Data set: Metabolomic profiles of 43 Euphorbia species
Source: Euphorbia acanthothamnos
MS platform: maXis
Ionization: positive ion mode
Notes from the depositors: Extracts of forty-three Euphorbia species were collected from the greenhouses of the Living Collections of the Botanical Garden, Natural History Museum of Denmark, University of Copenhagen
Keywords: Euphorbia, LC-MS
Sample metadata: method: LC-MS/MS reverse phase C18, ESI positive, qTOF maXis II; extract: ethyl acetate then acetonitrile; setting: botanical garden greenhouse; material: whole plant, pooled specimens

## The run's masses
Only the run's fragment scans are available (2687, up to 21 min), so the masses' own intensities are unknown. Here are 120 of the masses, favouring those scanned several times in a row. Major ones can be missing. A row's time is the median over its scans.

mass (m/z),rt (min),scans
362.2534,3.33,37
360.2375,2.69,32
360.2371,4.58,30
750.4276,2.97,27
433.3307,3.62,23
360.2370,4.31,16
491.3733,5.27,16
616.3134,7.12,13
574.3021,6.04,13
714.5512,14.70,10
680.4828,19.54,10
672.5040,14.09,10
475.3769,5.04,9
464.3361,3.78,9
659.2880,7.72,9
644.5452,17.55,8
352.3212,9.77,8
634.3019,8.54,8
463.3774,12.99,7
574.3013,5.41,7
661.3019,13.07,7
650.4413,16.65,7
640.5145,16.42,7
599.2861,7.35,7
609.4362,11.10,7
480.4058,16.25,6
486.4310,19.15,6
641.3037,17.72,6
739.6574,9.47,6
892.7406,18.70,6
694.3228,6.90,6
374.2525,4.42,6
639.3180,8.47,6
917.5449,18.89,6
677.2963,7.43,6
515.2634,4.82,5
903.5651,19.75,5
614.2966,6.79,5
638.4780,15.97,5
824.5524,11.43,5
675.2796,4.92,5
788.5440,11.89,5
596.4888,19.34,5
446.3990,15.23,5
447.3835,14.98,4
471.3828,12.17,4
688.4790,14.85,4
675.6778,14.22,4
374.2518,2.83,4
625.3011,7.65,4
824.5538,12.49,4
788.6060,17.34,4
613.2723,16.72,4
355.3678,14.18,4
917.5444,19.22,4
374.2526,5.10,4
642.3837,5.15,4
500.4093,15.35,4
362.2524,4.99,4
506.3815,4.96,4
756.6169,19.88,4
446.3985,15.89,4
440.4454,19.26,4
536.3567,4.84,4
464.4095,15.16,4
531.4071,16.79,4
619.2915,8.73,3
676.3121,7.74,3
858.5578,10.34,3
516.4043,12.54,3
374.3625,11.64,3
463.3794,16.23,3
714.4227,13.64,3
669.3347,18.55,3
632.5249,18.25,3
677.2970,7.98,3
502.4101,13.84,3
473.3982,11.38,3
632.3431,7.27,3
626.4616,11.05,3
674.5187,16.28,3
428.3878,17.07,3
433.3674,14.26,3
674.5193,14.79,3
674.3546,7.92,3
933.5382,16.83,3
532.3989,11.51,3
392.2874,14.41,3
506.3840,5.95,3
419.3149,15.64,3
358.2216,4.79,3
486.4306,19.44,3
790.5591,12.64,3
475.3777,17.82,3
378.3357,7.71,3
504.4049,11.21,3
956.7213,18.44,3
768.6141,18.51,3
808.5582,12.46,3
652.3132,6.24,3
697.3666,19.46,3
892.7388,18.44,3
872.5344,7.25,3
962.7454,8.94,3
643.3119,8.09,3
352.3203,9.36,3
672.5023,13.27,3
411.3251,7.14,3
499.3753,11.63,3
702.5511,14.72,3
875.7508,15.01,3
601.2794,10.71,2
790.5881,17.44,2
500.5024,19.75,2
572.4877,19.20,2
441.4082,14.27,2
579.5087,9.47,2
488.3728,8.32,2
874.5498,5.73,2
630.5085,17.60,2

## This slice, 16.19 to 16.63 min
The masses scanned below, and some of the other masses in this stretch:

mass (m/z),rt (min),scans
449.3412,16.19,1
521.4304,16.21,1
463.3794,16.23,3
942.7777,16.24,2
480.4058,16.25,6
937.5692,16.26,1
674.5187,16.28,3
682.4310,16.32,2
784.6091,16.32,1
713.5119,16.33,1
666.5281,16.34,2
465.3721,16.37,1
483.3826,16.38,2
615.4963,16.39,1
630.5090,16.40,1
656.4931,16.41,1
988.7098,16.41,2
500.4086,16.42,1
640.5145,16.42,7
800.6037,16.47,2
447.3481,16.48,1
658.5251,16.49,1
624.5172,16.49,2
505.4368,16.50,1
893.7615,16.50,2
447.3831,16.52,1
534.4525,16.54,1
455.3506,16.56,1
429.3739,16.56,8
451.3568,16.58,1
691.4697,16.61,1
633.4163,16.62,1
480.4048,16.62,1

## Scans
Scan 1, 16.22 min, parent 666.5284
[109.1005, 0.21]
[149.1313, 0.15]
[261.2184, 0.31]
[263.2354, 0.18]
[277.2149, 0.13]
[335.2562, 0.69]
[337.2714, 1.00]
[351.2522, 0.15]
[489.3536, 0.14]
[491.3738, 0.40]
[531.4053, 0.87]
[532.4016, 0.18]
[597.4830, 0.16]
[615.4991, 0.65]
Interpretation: Best ion formula, uncertain: C39H72NO7+.

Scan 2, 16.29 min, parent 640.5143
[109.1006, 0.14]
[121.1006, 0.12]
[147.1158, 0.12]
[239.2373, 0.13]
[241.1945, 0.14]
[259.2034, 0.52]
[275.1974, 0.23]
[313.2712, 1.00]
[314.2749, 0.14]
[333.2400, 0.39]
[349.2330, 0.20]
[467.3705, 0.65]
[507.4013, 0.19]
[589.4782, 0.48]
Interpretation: Best ion formula, uncertain: C37H70NO7+. This ion alone may not settle the call. Confidence 0.69.
Assigned peaks:
- 507.4013 C31H55O5+
- 467.3705 C28H51O5+
- 333.2400 C21H33O3+
- 313.2712 C19H37O3+
- 259.2034 C18H27O+
- 241.1945 C18H25+
- 147.1158 C11H15+
- 109.1006 C8H13+

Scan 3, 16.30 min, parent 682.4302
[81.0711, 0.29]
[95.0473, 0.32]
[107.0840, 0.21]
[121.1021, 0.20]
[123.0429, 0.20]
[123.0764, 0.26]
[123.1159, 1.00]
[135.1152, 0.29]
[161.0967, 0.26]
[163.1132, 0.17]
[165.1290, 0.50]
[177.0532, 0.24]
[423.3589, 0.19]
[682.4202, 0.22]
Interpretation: Best ion formula, uncertain: C40H60NO8+.

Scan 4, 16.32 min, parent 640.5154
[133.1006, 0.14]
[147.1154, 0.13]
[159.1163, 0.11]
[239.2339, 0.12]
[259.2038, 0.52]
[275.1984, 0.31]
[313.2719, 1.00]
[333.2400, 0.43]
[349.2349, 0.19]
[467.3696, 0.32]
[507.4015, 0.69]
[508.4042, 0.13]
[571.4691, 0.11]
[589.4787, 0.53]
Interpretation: Best ion formula, uncertain: C37H70NO7+. The call may need more than this one scan. Confidence 0.59.
Assigned peaks:
- 507.4015 C31H55O5+
- 467.3696 C28H51O5+
- 349.2349 C21H33O4+
- 333.2400 C21H33O3+
- 313.2719 C19H37O3+
- 275.1984 C18H27O2+
- 259.2038 C18H27O+
- 159.1163 C12H15+
- 147.1154 C11H15+
- 133.1006 C10H13+

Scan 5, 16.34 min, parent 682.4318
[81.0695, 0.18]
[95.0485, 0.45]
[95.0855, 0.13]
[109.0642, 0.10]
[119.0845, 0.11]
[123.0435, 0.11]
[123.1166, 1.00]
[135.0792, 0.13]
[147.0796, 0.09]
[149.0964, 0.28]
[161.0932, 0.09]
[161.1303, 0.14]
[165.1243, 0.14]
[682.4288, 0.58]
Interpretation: By mass alone: 123.1166 C9H15+, 123.0435 C7H7O2+, 119.0845 C9H11+, 109.0642 C7H9O+, 95.0855 C7H11+, 95.0485 C6H7O+, 81.0695 C6H9+.

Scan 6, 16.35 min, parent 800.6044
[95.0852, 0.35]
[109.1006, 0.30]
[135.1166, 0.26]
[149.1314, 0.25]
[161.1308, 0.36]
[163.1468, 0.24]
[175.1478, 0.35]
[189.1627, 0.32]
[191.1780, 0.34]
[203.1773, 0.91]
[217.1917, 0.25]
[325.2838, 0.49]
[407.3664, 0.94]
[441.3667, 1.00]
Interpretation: Best ion formula, uncertain: C48H82NO8+. Confidence 0.72.
Assigned peaks:
- 407.3664 C30H47+
- 203.1773 C15H23+
- 191.1780 C14H23+
- 189.1627 C14H21+
- 175.1478 C13H19+
- 163.1468 C12H19+
- 149.1314 C11H17+
- 135.1166 C10H15+
- 109.1006 C8H13+
- 95.0852 C7H11+

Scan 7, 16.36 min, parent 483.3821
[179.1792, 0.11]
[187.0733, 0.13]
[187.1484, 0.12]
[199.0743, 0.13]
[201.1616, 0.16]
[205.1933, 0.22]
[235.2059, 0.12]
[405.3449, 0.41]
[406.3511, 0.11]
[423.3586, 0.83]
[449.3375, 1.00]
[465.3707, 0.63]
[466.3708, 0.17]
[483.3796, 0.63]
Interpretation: Ion formula C32H51O3+; adduct and structure open. Confidence 0.99.
Candidates for C32H50O3 [M+H]+, with the chance of each:
- C=C(C)C1CCC2(COC(C)=O)CCC3(C)C(CCC4C5(C)CCC(=O)C(C)(C)C5CCC43C)C12 (0.15)
- other (0.85)
Assigned peaks:
- 483.3796 precursor
- 465.3707 C32H49O2+ (loss of H2O)
- 449.3375 C31H45O2+
- 423.3586 C30H47O+ (loss of C2H4O2)
- 205.1933 C15H25+
- 201.1616 C15H21+
- 199.0743 C13H11O2+
- 187.0733 C12H11O2+
- 179.1792 C13H23+

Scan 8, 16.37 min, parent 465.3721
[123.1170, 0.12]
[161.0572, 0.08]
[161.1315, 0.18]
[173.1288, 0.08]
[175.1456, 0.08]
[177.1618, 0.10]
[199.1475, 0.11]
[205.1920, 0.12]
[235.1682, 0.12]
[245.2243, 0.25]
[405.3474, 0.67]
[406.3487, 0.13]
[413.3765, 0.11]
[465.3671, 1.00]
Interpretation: Best ion formula, uncertain: C32H49O2+. This ion alone may not settle the call. Confidence 0.89.
Assigned peaks:
- 465.3671 precursor
- 405.3474 C30H45+ (loss of C2H4O2)
- 245.2243 C18H29+
- 235.1682 C15H23O2+
- 199.1475 C15H19+
- 177.1618 C13H21+
- 123.1170 C9H15+

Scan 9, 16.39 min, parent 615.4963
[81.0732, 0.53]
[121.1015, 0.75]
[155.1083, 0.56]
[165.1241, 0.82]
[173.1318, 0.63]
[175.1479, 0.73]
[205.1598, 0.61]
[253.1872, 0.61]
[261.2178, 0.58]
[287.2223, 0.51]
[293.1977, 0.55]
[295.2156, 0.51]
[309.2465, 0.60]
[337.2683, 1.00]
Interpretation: Ion formula C39H67O5+; adduct and structure open. This scan alone may not settle the call. Some main peaks are unassigned, so the spectrum may be mixed.

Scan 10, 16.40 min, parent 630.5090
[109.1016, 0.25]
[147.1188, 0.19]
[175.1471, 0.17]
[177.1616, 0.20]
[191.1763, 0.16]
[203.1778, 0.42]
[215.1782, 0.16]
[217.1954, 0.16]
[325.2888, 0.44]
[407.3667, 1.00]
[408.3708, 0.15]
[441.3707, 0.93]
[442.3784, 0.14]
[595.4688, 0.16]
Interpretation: Losses from the precursor: H2O + NH3 to 595.4688.

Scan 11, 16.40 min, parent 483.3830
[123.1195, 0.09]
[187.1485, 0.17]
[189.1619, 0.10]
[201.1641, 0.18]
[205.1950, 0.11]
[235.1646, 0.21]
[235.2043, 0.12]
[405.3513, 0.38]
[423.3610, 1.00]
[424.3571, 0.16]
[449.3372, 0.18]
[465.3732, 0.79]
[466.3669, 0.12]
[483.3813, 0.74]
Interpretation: Ion formula C32H51O3+; adduct and structure open.

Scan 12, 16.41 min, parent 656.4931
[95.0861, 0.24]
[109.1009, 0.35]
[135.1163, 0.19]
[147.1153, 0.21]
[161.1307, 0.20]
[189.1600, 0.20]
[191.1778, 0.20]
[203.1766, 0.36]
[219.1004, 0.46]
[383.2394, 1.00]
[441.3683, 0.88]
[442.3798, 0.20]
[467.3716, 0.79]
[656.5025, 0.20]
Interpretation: By mass alone: 147.1153 C11H15+, 135.1163 C10H15+, 109.1009 C8H13+.

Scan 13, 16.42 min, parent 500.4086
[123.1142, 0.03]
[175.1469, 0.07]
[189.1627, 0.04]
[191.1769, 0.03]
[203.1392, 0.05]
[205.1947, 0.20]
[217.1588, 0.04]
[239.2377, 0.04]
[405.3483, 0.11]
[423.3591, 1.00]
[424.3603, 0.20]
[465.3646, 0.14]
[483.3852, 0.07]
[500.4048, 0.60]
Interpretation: C32H54NO3+; most likely C32H50O3 as [M+NH4]+. No structure assigned. Confidence 0.95.
Assigned peaks:
- 500.4048 precursor
- 423.3591 C30H47O+ (loss of C2H7NO2)
- 405.3483 C30H45+
- 205.1947 C15H25+
- 189.1627 C14H21+
- 175.1469 C13H19+

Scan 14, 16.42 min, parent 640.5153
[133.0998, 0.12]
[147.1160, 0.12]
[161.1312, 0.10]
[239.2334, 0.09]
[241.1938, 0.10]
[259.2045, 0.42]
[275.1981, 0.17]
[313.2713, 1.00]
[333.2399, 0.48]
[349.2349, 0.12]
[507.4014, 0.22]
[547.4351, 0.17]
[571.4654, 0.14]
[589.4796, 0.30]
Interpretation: Best ion formula, uncertain: C37H70NO7+. This scan alone may not settle the call. Confidence 0.61.
Assigned peaks:
- 507.4014 C31H55O5+
- 349.2349 C21H33O4+
- 333.2399 C21H33O3+
- 313.2713 C19H37O3+
- 275.1981 C18H27O2+
- 259.2045 C18H27O+
- 241.1938 C18H25+
- 147.1160 C11H15+
- 133.0998 C10H13+

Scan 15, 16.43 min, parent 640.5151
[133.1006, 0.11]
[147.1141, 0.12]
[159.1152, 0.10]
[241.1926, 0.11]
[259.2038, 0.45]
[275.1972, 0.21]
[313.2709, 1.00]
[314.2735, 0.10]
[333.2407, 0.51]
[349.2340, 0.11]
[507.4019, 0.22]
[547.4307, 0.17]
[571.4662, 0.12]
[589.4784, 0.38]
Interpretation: Best ion formula, uncertain: C37H70NO7+. This scan alone may not settle the call. Confidence 0.62.
Assigned peaks:
- 547.4307 C34H59O5+
- 507.4019 C31H55O5+
- 349.2340 C21H33O4+
- 333.2407 C21H33O3+
- 313.2709 C19H37O3+
- 259.2038 C18H27O+
- 241.1926 C18H25+
- 159.1152 C12H15+
- 133.1006 C10H13+

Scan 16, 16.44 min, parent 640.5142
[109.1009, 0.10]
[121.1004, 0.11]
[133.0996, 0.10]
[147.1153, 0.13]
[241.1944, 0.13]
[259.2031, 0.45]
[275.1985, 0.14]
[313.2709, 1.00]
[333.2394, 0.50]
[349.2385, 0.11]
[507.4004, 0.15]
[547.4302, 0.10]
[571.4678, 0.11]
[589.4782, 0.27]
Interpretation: Best ion formula, uncertain: C37H70NO7+. This scan alone may not settle the call. Confidence 0.69.
Assigned peaks:
- 547.4302 C34H59O5+
- 507.4004 C31H55O5+
- 349.2385 C24H31NO+•
- 333.2394 C21H33O3+
- 313.2709 C19H37O3+
- 275.1985 C18H27O2+
- 259.2031 C18H27O+
- 241.1944 C18H25+
- 147.1153 C11H15+
- 133.0996 C10H13+
- 109.1009 C8H13+

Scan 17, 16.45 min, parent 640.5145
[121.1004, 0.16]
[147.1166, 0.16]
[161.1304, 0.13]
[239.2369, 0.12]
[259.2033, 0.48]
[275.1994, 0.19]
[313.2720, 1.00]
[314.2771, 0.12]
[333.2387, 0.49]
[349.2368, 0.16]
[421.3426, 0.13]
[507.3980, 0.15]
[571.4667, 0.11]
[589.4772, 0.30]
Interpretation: Best ion formula, uncertain: C37H70NO7+. This scan alone may not settle the call. Confidence 0.71.
Assigned peaks:
- 349.2368 C24H31NO+•
- 333.2387 C21H33O3+
- 313.2720 C19H37O3+
- 275.1994 C18H27O2+
- 259.2033 C18H27O+
- 147.1166 C11H15+

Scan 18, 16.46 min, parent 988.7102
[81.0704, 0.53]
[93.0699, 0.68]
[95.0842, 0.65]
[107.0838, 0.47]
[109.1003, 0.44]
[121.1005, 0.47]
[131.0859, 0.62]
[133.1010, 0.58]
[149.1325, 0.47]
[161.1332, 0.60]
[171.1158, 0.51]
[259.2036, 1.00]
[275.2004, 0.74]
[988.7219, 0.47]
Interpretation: By mass alone: 171.1158 C13H15+, 133.1010 C10H13+, 109.1003 C8H13+, 95.0842 C7H11+, 93.0699 C7H9+.

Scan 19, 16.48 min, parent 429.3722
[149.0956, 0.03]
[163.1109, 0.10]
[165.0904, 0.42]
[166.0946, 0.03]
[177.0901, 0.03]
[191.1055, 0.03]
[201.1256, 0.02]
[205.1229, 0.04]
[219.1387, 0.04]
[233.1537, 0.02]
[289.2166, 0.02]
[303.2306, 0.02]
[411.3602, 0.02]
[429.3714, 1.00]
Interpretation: Ion formula C29H49O2+; adduct and structure open. Confidence 0.98. Likely class: Prenol lipids.
Assigned peaks:
- 429.3714 precursor
- 411.3602 C29H47O+ (loss of H2O)
- 303.2306 C20H31O2+
- 201.1256 C14H17O+
- 191.1055 C12H15O2+
- 177.0901 C11H13O2+
- 165.0904 C10H13O2+
- 163.1109 C11H15O+
- 149.0956 C10H13O+

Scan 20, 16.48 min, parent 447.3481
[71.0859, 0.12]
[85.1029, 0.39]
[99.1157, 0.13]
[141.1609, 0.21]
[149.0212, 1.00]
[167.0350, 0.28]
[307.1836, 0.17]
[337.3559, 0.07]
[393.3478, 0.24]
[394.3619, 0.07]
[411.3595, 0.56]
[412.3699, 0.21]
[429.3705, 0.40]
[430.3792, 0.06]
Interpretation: Best ion formula, uncertain: C28H47O4+. Some main peaks are unassigned, so the spectrum may be mixed.

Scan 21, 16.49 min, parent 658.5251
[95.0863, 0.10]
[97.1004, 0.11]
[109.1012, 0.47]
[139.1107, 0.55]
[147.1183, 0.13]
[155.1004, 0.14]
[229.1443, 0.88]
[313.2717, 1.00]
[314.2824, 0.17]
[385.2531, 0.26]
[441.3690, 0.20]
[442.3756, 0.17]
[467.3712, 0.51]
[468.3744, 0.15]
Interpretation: Ion formula C37H72NO8+; adduct and structure open. Confidence 1.00.
Assigned peaks:
- 467.3712 C28H51O5+
- 314.2824 C22H36N+
- 313.2717 C19H37O3+
- 229.1443 C15H19NO+•
- 139.1107 C9H15O+
- 109.1012 C8H13+
- 97.1004 C7H13+

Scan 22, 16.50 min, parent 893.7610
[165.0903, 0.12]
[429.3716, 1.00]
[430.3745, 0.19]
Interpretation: Ion formula C58H101O6+; adduct and structure open. Confidence 0.97.
Assigned peaks:
- 429.3716 C29H49O2+
- 165.0903 C10H13O2+

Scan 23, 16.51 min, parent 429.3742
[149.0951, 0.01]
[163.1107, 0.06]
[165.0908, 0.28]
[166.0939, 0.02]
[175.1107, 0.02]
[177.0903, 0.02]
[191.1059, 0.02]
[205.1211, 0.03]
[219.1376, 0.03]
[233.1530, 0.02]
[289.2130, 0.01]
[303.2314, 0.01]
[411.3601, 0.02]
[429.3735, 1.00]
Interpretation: By mass alone: 163.1107 C11H15O+, 149.0951 C10H13O+.

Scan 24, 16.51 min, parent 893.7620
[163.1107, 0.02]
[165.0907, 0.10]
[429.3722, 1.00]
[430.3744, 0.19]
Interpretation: Best ion formula, uncertain: C58H101O6+. This ion alone may not settle the call.

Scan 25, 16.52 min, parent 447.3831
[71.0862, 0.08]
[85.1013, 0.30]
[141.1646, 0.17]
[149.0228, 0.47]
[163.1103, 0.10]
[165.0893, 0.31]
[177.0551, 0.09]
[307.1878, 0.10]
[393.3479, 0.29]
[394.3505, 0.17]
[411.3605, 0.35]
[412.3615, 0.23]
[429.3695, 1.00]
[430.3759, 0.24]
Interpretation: C29H51O3+; most likely C29H50O3 as [M+H]+. No structure assigned. Confidence 0.96.
Candidates for C29H50O3 [M+H]+, with the chance of each:
- Tocopherylquinone, CC1=C(C)C(=O)C(CCC(C)(O)CCCC(C)CCCC(C)CCCC(C)C)=C(C)C1=O (0.35)
- Cc1c(O)c(C)c2c(c1CO)OC(C)(CCCC(C)CCCC(C)CCCC(C)C)CC2 (0.18)
- CCC(CCC(C)C1CCC2C3CC(=O)C4(O)CC(O)CCC4(C)C3CCC12C)C(C)C (0.06)
- other (0.41)
Assigned peaks:
- 430.3759 C29H50O2+•
- 429.3695 C29H49O2+ (loss of H2O)
- 411.3605 C29H47O+ (loss of 2 H2O)
- 393.3479 C29H45+ (loss of 3 H2O)
- 165.0893 C10H13O2+
- 163.1103 C11H15O+
- 85.1013 C6H13+

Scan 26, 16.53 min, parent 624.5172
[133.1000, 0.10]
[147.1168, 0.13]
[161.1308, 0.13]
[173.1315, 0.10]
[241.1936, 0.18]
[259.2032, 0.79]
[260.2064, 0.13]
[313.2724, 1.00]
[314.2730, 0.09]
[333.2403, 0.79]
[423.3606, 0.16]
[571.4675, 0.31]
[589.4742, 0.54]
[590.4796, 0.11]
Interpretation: Best ion formula, uncertain: C37H70NO6+.
Assigned peaks:
- 571.4675 C37H63O4+ (loss of 2 H2O + NH3)
- 333.2403 C21H33O3+
- 313.2724 C19H37O3+
- 259.2032 C18H27O+
- 241.1936 C18H25+
- 173.1315 C13H17+
- 147.1168 C11H15+
- 133.1000 C10H13+

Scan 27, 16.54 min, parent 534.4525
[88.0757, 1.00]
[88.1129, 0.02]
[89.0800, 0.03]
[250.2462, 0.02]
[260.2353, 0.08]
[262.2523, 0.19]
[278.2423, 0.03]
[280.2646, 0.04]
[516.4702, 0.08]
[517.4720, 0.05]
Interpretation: By mass alone: 88.0757 C4H10NO+. Tentative formulas, best first: C33H60NO4+, score 0.41.

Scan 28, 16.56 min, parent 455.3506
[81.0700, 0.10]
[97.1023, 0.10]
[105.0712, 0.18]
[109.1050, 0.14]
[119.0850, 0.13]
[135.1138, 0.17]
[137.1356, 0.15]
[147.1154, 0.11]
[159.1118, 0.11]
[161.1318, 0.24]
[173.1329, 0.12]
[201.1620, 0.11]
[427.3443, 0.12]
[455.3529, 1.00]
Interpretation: By mass alone: 159.1118 C7H15N2O2+, 147.1154 C11H15+, 119.0850 C9H11+, 81.0700 C6H9+.

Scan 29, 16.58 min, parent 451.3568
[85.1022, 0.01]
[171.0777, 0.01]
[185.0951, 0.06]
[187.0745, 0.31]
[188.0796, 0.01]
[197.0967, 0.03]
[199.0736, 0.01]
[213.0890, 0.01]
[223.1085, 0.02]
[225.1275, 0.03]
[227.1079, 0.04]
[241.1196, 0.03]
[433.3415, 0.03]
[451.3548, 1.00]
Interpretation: [M+H]+ of C31H46O2; a weak lead is Phylloquinone, CC(=CCC1=C(C)C(=O)c2ccccc2C1=O)CCCC(C)CCCC(C)CCCC(C)C or something close to it. Confidence 0.59. Likely class: Prenol lipids.
Candidates, with the chance of each:
- Phylloquinone, CC(=CCC1=C(C)C(=O)c2ccccc2C1=O)CCCC(C)CCCC(C)CCCC(C)C as [M+H]+ (0.35)
- Cc1c2c(c3ccccc3c1O)OC(C)(CCCC(C)CCCC(C)CCCC(C)C)C=C2 as [M+H]+ (0.12)
- 2-Hydroxy-vitamin K, CC(=CCC1C(=O)c2ccccc2C(=O)C1(C)O)CCCC(C)CCCC(C)CCCC(C)C as [M+H-H2O]+ (0.04)
- 3-hydroxy-2-methyl-3-phytyl-2,3-dihydro-1,4-naphthoquinone, CC(=CCC1(O)C(=O)c2ccccc2C(=O)C1C)CCCC(C)CCCC(C)CCCC(C)C as [M+H-H2O]+ (0.03)
- other (0.46)
Assigned peaks:
- 451.3548 precursor
- 213.0890 C14H13O2+
- 199.0736 C13H11O2+
- 187.0745 C12H11O2+
- 185.0951 C13H13O+

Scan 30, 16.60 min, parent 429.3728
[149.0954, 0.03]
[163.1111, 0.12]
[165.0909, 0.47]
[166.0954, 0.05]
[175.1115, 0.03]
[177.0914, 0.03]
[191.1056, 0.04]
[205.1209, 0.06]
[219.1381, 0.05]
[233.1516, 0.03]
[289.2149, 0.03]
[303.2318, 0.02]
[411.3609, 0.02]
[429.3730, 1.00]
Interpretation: By mass alone: 163.1111 C11H15O+, 149.0954 C10H13O+.

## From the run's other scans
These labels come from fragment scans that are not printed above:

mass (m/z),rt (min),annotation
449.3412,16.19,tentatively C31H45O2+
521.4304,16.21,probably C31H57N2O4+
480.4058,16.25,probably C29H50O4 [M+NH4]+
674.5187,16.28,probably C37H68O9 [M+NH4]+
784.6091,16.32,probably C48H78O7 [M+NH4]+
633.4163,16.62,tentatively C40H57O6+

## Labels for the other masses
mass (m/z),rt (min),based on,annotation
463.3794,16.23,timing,probably [M+H]+ of the molecule that gives 480.4058 (C29H50O4)
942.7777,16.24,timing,probably [2M+NH4]+ of the molecule that gives 480.4058 (C29H50O4)
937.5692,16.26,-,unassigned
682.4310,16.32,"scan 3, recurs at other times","tentatively C40H60NO8+ (perhaps background, or a peak's tail)"
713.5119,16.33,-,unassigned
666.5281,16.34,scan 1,tentatively C39H72NO7+
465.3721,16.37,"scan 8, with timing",probably [M+H-H2O]+ of the molecule that gives 500.4086 (C32H50O3)
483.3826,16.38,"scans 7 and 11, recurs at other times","C32H51O3+ (perhaps background, or a peak's tail)"
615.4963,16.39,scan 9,probably C39H67O5+ (the spectrum may be mixed)
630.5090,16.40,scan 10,unassigned
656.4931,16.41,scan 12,unassigned
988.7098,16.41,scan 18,unassigned
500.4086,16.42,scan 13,probably C32H50O3 [M+NH4]+
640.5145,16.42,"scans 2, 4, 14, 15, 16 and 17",tentatively C37H70NO7+
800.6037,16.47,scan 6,tentatively C48H82NO8+
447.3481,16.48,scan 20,tentatively C28H47O4+ (the spectrum may be mixed)
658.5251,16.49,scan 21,C37H72NO8+
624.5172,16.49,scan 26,tentatively C37H70NO6+
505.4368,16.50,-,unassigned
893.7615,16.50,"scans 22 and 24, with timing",probably [2M+H]+ of the molecule that gives 447.3831 (C29H50O3)
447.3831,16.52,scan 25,probably C29H50O3 [M+H]+
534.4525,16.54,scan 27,unassigned
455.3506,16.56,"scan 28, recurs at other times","unassigned (perhaps background, or a peak's tail)"
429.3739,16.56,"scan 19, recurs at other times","C29H49O2+ (perhaps background, or a peak's tail)"
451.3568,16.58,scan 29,"tentatively Phylloquinone or an isomer, C31H46O2 [M+H]+"
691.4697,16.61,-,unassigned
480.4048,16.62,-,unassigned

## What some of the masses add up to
- At 16.25 min, 3 masses probably come from one molecule, C29H50O4: 480.4058 [M+NH4]+, 463.3794 [M+H]+ and 942.7777 [2M+NH4]+.
- At 16.42 min, 2 masses probably come from one molecule, C32H50O3: 500.4086 [M+NH4]+ and 465.3721 [M+H-H2O]+.
- At 16.52 min, 2 masses probably come from one molecule, C29H50O3: 447.3831 [M+H]+ and 893.7615 [2M+H]+.